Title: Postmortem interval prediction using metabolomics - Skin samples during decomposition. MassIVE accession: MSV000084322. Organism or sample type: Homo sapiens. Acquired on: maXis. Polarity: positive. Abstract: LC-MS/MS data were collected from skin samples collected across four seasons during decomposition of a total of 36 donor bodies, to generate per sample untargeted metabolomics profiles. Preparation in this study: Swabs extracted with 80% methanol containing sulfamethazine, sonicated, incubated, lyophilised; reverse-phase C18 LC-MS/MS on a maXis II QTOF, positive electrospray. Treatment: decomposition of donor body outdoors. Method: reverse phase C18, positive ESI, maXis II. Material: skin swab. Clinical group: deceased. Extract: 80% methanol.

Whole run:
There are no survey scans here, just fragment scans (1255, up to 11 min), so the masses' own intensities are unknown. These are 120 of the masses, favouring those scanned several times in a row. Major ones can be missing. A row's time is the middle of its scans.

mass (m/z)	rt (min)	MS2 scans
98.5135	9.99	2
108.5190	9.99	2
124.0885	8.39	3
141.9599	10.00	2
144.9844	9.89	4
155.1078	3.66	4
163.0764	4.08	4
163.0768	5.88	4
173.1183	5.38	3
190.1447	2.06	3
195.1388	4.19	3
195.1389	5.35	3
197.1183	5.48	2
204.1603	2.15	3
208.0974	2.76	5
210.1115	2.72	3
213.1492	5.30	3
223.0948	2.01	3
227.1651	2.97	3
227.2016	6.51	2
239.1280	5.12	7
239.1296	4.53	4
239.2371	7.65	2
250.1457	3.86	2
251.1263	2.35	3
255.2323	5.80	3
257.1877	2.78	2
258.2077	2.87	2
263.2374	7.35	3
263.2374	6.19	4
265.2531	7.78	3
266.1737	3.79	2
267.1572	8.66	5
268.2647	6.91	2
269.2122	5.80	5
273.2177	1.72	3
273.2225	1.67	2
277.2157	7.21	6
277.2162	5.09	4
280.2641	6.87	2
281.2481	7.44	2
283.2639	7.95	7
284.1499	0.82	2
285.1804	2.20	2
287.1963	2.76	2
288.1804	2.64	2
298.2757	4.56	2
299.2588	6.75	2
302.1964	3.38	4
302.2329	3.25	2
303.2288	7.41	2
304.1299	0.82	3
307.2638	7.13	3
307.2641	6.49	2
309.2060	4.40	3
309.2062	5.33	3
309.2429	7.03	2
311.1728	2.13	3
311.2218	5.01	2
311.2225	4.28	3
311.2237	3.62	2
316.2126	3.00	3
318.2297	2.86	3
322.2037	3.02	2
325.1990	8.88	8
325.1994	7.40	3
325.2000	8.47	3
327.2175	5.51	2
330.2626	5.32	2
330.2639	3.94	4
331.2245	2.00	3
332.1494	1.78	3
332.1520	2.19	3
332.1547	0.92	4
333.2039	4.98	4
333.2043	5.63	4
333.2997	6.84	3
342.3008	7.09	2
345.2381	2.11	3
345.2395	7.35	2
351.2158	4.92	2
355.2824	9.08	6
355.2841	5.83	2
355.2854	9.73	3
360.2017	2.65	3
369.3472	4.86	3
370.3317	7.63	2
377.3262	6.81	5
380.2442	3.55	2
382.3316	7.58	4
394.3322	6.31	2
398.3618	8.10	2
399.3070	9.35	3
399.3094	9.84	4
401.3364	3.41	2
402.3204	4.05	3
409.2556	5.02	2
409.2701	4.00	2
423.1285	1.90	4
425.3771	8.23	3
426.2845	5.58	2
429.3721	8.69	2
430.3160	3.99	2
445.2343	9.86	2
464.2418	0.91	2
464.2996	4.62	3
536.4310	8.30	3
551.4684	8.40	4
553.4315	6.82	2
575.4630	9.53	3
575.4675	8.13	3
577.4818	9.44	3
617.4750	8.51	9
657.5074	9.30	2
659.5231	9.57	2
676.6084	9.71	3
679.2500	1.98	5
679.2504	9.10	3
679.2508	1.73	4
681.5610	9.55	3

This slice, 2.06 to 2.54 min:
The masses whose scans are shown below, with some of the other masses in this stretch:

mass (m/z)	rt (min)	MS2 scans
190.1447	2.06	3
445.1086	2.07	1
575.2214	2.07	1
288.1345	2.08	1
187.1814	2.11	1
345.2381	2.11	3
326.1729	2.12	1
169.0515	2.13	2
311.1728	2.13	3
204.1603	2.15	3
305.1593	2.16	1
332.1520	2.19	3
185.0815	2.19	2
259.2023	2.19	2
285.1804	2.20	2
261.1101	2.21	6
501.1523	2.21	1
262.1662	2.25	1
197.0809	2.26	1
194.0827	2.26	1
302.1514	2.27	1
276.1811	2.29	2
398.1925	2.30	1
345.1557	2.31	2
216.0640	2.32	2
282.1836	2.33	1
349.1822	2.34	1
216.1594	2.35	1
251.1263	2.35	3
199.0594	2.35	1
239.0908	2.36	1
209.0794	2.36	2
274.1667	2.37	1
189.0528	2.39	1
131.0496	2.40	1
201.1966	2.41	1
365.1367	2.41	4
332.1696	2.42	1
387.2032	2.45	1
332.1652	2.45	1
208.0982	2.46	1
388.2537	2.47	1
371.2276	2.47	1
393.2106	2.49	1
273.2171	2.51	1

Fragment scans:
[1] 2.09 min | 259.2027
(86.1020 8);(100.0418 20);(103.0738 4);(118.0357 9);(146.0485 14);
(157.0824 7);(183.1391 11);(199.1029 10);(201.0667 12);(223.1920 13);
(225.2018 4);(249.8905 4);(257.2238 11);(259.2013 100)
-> Best ion formula, uncertain: C13H27N2O3+. This scan alone may not settle the call.

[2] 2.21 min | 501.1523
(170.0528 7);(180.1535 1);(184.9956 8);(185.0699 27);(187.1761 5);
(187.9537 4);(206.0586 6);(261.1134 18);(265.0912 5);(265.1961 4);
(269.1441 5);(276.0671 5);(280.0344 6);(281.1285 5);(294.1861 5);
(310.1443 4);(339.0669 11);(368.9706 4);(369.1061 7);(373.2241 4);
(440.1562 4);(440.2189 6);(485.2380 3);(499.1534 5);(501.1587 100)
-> Best ion formula, uncertain: C20H30NaO13+. This ion alone may not settle the call.

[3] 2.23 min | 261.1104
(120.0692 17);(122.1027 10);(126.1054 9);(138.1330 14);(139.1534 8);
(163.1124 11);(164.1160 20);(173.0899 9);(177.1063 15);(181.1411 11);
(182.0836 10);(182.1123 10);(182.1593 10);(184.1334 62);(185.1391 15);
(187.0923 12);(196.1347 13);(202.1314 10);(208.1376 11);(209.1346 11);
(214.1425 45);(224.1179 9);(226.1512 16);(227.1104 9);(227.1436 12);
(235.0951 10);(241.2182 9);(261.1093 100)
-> Best ion formula, uncertain: C13H18NaO4+. This ion alone may not settle the call. Some main peaks are unassigned, so the spectrum may be mixed.

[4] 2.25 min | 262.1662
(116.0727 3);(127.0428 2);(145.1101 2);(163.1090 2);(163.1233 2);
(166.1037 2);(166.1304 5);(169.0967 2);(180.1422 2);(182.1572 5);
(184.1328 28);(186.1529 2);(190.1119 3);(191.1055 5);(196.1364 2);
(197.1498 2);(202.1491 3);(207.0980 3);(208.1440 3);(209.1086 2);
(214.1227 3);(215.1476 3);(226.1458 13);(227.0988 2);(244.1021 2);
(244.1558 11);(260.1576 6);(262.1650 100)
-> Ion C12H24NO5+, likely [M+H]+ of C12H23NO5; structure open. This scan alone may not settle the call. (p = 0.83).
Peak formulas, by exact mass:
184.1328 C10H18NO2+ (loss of C2H6O3)
191.1055 C12H15O2+
226.1458 C12H20NO3+ (loss of 2 H2O)
244.1558 C12H22NO4+ (loss of H2O)
262.1650 C12H24NO5+ (precursor)

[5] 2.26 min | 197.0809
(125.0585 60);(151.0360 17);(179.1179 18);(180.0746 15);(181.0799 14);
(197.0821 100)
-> Ion C10H13O4+, likely [M+H]+ of C10H12O4; structure open.

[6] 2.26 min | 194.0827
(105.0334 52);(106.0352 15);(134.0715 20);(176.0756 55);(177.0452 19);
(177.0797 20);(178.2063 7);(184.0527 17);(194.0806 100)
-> Composition C10H12NO3+; not identified further. This scan alone may not settle the call.

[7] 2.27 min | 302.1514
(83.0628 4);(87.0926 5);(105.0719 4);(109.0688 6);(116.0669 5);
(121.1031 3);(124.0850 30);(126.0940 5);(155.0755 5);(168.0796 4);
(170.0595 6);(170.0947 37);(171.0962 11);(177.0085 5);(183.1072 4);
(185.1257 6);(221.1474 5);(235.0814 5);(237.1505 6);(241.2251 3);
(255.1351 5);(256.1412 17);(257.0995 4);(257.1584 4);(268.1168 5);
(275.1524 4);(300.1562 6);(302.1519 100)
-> Best ion formula, uncertain: C16H20N3O3+. This scan alone may not settle the call.

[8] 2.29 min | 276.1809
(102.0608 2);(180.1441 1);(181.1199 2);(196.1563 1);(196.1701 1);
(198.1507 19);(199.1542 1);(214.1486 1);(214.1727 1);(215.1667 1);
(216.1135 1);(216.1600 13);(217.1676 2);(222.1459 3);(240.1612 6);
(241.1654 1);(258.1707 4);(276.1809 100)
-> Ion C13H26NO5+, likely [M+H]+ of C13H25NO5; structure open. This scan alone may not settle the call. (p = 0.87).
Peak formulas, by exact mass:
196.1701 C12H22NO+ (loss of CH4O4)
198.1507 C11H20NO2+ (loss of C2H6O3)
215.1667 C12H23O3+ (loss of CH3NO2)
216.1600 C11H22NO3+ (loss of C2H4O2)
240.1612 C13H22NO3+ (loss of 2 H2O)
258.1707 C13H24NO4+ (loss of H2O)
276.1809 C13H26NO5+ (precursor)

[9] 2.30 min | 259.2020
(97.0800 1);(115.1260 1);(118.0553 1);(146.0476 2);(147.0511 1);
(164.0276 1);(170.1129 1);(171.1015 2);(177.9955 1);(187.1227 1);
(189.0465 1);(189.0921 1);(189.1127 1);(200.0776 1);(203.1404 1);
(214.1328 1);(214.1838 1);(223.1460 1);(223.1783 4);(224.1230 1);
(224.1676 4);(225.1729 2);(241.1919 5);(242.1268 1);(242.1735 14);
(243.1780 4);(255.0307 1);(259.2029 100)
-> Ion C13H27N2O3+, likely [M+H]+ of C13H26N2O3; structure open. This scan alone may not settle the call. (p = 0.72).
Peak formulas, by exact mass:
171.1015 C9H15O3+ (loss of C4H12N2)
203.1404 C9H19N2O3+ (loss of C4H8)
223.1783 C13H23N2O+ (loss of 2 H2O)
241.1919 C13H25N2O2+ (loss of H2O)
242.1735 C13H24NO3+ (loss of NH3)
259.2029 C13H27N2O3+ (precursor)

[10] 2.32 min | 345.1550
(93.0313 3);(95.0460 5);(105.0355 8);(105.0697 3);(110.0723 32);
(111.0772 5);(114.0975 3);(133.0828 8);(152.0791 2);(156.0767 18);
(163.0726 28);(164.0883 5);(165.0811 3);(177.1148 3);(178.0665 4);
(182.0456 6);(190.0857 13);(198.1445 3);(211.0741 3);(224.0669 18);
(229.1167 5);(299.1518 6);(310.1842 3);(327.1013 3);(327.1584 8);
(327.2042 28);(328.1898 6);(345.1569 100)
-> Ion C17H21N4O4+, likely [M+H]+ of C17H20N4O4; structure open. This scan alone may not settle the call. (p = 0.92).
Ranked candidates for C17H20N4O4 [M+H]+:
O=C(CC(=O)NC(Cc1cnc[nH]1)C(=O)O)NCCc1ccccc1 (in silico): 0.20
other: 0.80
Peak formulas, by exact mass:
105.0697 C8H9+
110.0723 C5H8N3+
156.0767 C6H10N3O2+
163.0726 C5H11N2O4+
178.0665 C13H8N+
182.0456 C8H8NO4+
190.0857 C11H12NO2+
224.0669 C9H10N3O4+
229.1167 C10H17N2O4+
299.1518 C16H19N4O2+ (loss of CH2O2)
345.1569 C17H21N4O4+ (precursor)

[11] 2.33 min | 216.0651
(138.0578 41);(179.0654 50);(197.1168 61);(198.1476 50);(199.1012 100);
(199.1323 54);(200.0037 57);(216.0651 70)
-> Best ion formula, uncertain: C10H11NNaO3+. This ion alone may not settle the call.

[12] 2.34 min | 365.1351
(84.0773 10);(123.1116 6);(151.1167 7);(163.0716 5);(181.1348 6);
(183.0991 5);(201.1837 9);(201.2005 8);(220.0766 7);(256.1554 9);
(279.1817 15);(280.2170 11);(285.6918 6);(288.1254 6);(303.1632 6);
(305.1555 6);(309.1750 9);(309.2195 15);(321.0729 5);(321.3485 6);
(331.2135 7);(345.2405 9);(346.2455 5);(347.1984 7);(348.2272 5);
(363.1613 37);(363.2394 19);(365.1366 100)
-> Best ion formula, uncertain: C20H22NaO5+. This ion alone may not settle the call.

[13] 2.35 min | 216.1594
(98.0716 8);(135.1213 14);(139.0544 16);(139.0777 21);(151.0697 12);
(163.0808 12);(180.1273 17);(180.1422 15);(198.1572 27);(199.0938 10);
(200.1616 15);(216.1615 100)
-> Best ion formula, uncertain: C11H22NO3+. This scan alone may not settle the call.

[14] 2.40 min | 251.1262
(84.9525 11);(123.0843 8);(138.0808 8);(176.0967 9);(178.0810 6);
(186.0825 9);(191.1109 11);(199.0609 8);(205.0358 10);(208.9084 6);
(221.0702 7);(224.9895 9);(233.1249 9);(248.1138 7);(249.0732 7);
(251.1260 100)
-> Best ion formula, uncertain: C12H20NaO4+. This ion alone may not settle the call.

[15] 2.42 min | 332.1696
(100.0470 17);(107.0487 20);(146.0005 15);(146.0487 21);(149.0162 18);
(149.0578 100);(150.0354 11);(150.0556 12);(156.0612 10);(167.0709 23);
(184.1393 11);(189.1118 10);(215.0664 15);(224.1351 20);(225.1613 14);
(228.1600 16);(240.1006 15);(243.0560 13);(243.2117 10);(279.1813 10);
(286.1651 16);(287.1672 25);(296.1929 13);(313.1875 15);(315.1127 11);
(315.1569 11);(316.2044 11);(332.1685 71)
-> Mass differences fit HCl to 296.1929, CH2O2 to 286.1651.

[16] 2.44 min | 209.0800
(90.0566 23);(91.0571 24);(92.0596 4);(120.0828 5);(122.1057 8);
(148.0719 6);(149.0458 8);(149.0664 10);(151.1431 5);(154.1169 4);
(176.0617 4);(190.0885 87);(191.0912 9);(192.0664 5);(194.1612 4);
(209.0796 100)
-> Best ion formula, uncertain: C11H13O4+. This scan alone may not settle the call.

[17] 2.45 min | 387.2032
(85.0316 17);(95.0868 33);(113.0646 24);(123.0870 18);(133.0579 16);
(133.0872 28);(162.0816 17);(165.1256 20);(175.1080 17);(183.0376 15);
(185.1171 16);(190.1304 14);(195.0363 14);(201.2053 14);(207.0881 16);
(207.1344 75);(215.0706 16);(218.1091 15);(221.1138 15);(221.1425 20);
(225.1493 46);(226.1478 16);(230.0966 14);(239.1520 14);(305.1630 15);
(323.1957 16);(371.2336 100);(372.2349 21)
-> Best ion formula, uncertain: C19H31O8+. This scan alone may not settle the call. Some main peaks are unassigned, so the spectrum may be mixed.

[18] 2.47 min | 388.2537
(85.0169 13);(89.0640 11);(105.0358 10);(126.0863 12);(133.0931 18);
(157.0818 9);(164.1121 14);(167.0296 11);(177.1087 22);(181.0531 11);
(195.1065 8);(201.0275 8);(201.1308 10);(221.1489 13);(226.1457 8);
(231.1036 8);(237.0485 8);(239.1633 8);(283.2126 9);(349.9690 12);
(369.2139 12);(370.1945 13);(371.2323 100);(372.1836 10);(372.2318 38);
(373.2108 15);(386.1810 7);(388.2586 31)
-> Composition C16H38NO9+; not identified further. This scan alone may not settle the call.

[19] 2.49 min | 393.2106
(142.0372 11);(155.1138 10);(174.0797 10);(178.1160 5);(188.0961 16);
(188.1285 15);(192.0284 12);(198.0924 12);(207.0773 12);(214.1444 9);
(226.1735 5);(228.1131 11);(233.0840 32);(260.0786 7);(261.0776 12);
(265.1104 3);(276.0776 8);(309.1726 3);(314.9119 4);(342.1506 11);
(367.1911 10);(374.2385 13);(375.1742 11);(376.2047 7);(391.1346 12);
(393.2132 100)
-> Best ion formula, uncertain: C16H34NaO9+. This ion alone may not settle the call.

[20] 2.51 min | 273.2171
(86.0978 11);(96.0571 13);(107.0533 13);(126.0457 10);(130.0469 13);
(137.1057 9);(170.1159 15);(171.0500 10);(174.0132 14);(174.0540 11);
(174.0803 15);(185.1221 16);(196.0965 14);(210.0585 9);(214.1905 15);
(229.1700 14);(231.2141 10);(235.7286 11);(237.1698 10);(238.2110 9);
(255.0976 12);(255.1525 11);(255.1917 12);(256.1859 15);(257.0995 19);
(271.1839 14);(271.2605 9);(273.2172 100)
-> Small ions: 86.0978 C5H12N+.

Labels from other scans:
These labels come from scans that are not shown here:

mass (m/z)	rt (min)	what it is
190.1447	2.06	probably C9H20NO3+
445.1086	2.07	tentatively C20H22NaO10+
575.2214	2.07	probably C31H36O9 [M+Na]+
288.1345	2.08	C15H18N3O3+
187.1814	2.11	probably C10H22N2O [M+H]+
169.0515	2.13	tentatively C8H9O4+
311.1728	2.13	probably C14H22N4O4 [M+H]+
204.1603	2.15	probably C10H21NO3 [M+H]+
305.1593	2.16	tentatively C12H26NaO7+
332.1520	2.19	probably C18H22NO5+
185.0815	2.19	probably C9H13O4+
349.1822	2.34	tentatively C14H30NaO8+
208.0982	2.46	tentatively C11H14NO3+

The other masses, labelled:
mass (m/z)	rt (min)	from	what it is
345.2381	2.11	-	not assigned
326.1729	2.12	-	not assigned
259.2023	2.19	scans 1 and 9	probably C13H26N2O3 [M+H]+
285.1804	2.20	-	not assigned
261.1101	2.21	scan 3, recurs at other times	tentatively C13H18NaO4+ (the spectrum may be mixed) (perhaps background, or a peak's tail)
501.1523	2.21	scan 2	tentatively C20H30NaO13+
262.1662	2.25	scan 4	probably C12H23NO5 [M+H]+
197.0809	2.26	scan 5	probably C10H12O4 [M+H]+
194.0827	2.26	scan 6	probably C10H12NO3+
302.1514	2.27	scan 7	tentatively C16H20N3O3+
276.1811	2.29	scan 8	probably C13H25NO5 [M+H]+
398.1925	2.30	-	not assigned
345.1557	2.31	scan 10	probably C17H20N4O4 [M+H]+
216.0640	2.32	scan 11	tentatively C10H11NNaO3+
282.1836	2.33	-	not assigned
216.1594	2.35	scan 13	tentatively C11H22NO3+
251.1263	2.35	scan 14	tentatively C12H20NaO4+
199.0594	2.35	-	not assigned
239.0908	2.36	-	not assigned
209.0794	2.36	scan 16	tentatively C11H13O4+
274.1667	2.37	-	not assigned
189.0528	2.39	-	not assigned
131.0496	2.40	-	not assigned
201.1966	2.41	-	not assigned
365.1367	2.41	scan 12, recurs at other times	tentatively C20H22NaO5+ (perhaps background, or a peak's tail)
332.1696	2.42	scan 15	not assigned
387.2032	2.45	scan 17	tentatively C19H31O8+ (the spectrum may be mixed)
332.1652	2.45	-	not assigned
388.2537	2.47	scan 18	probably C16H38NO9+
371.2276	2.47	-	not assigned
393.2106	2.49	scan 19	tentatively C16H34NaO9+
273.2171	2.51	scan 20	not assigned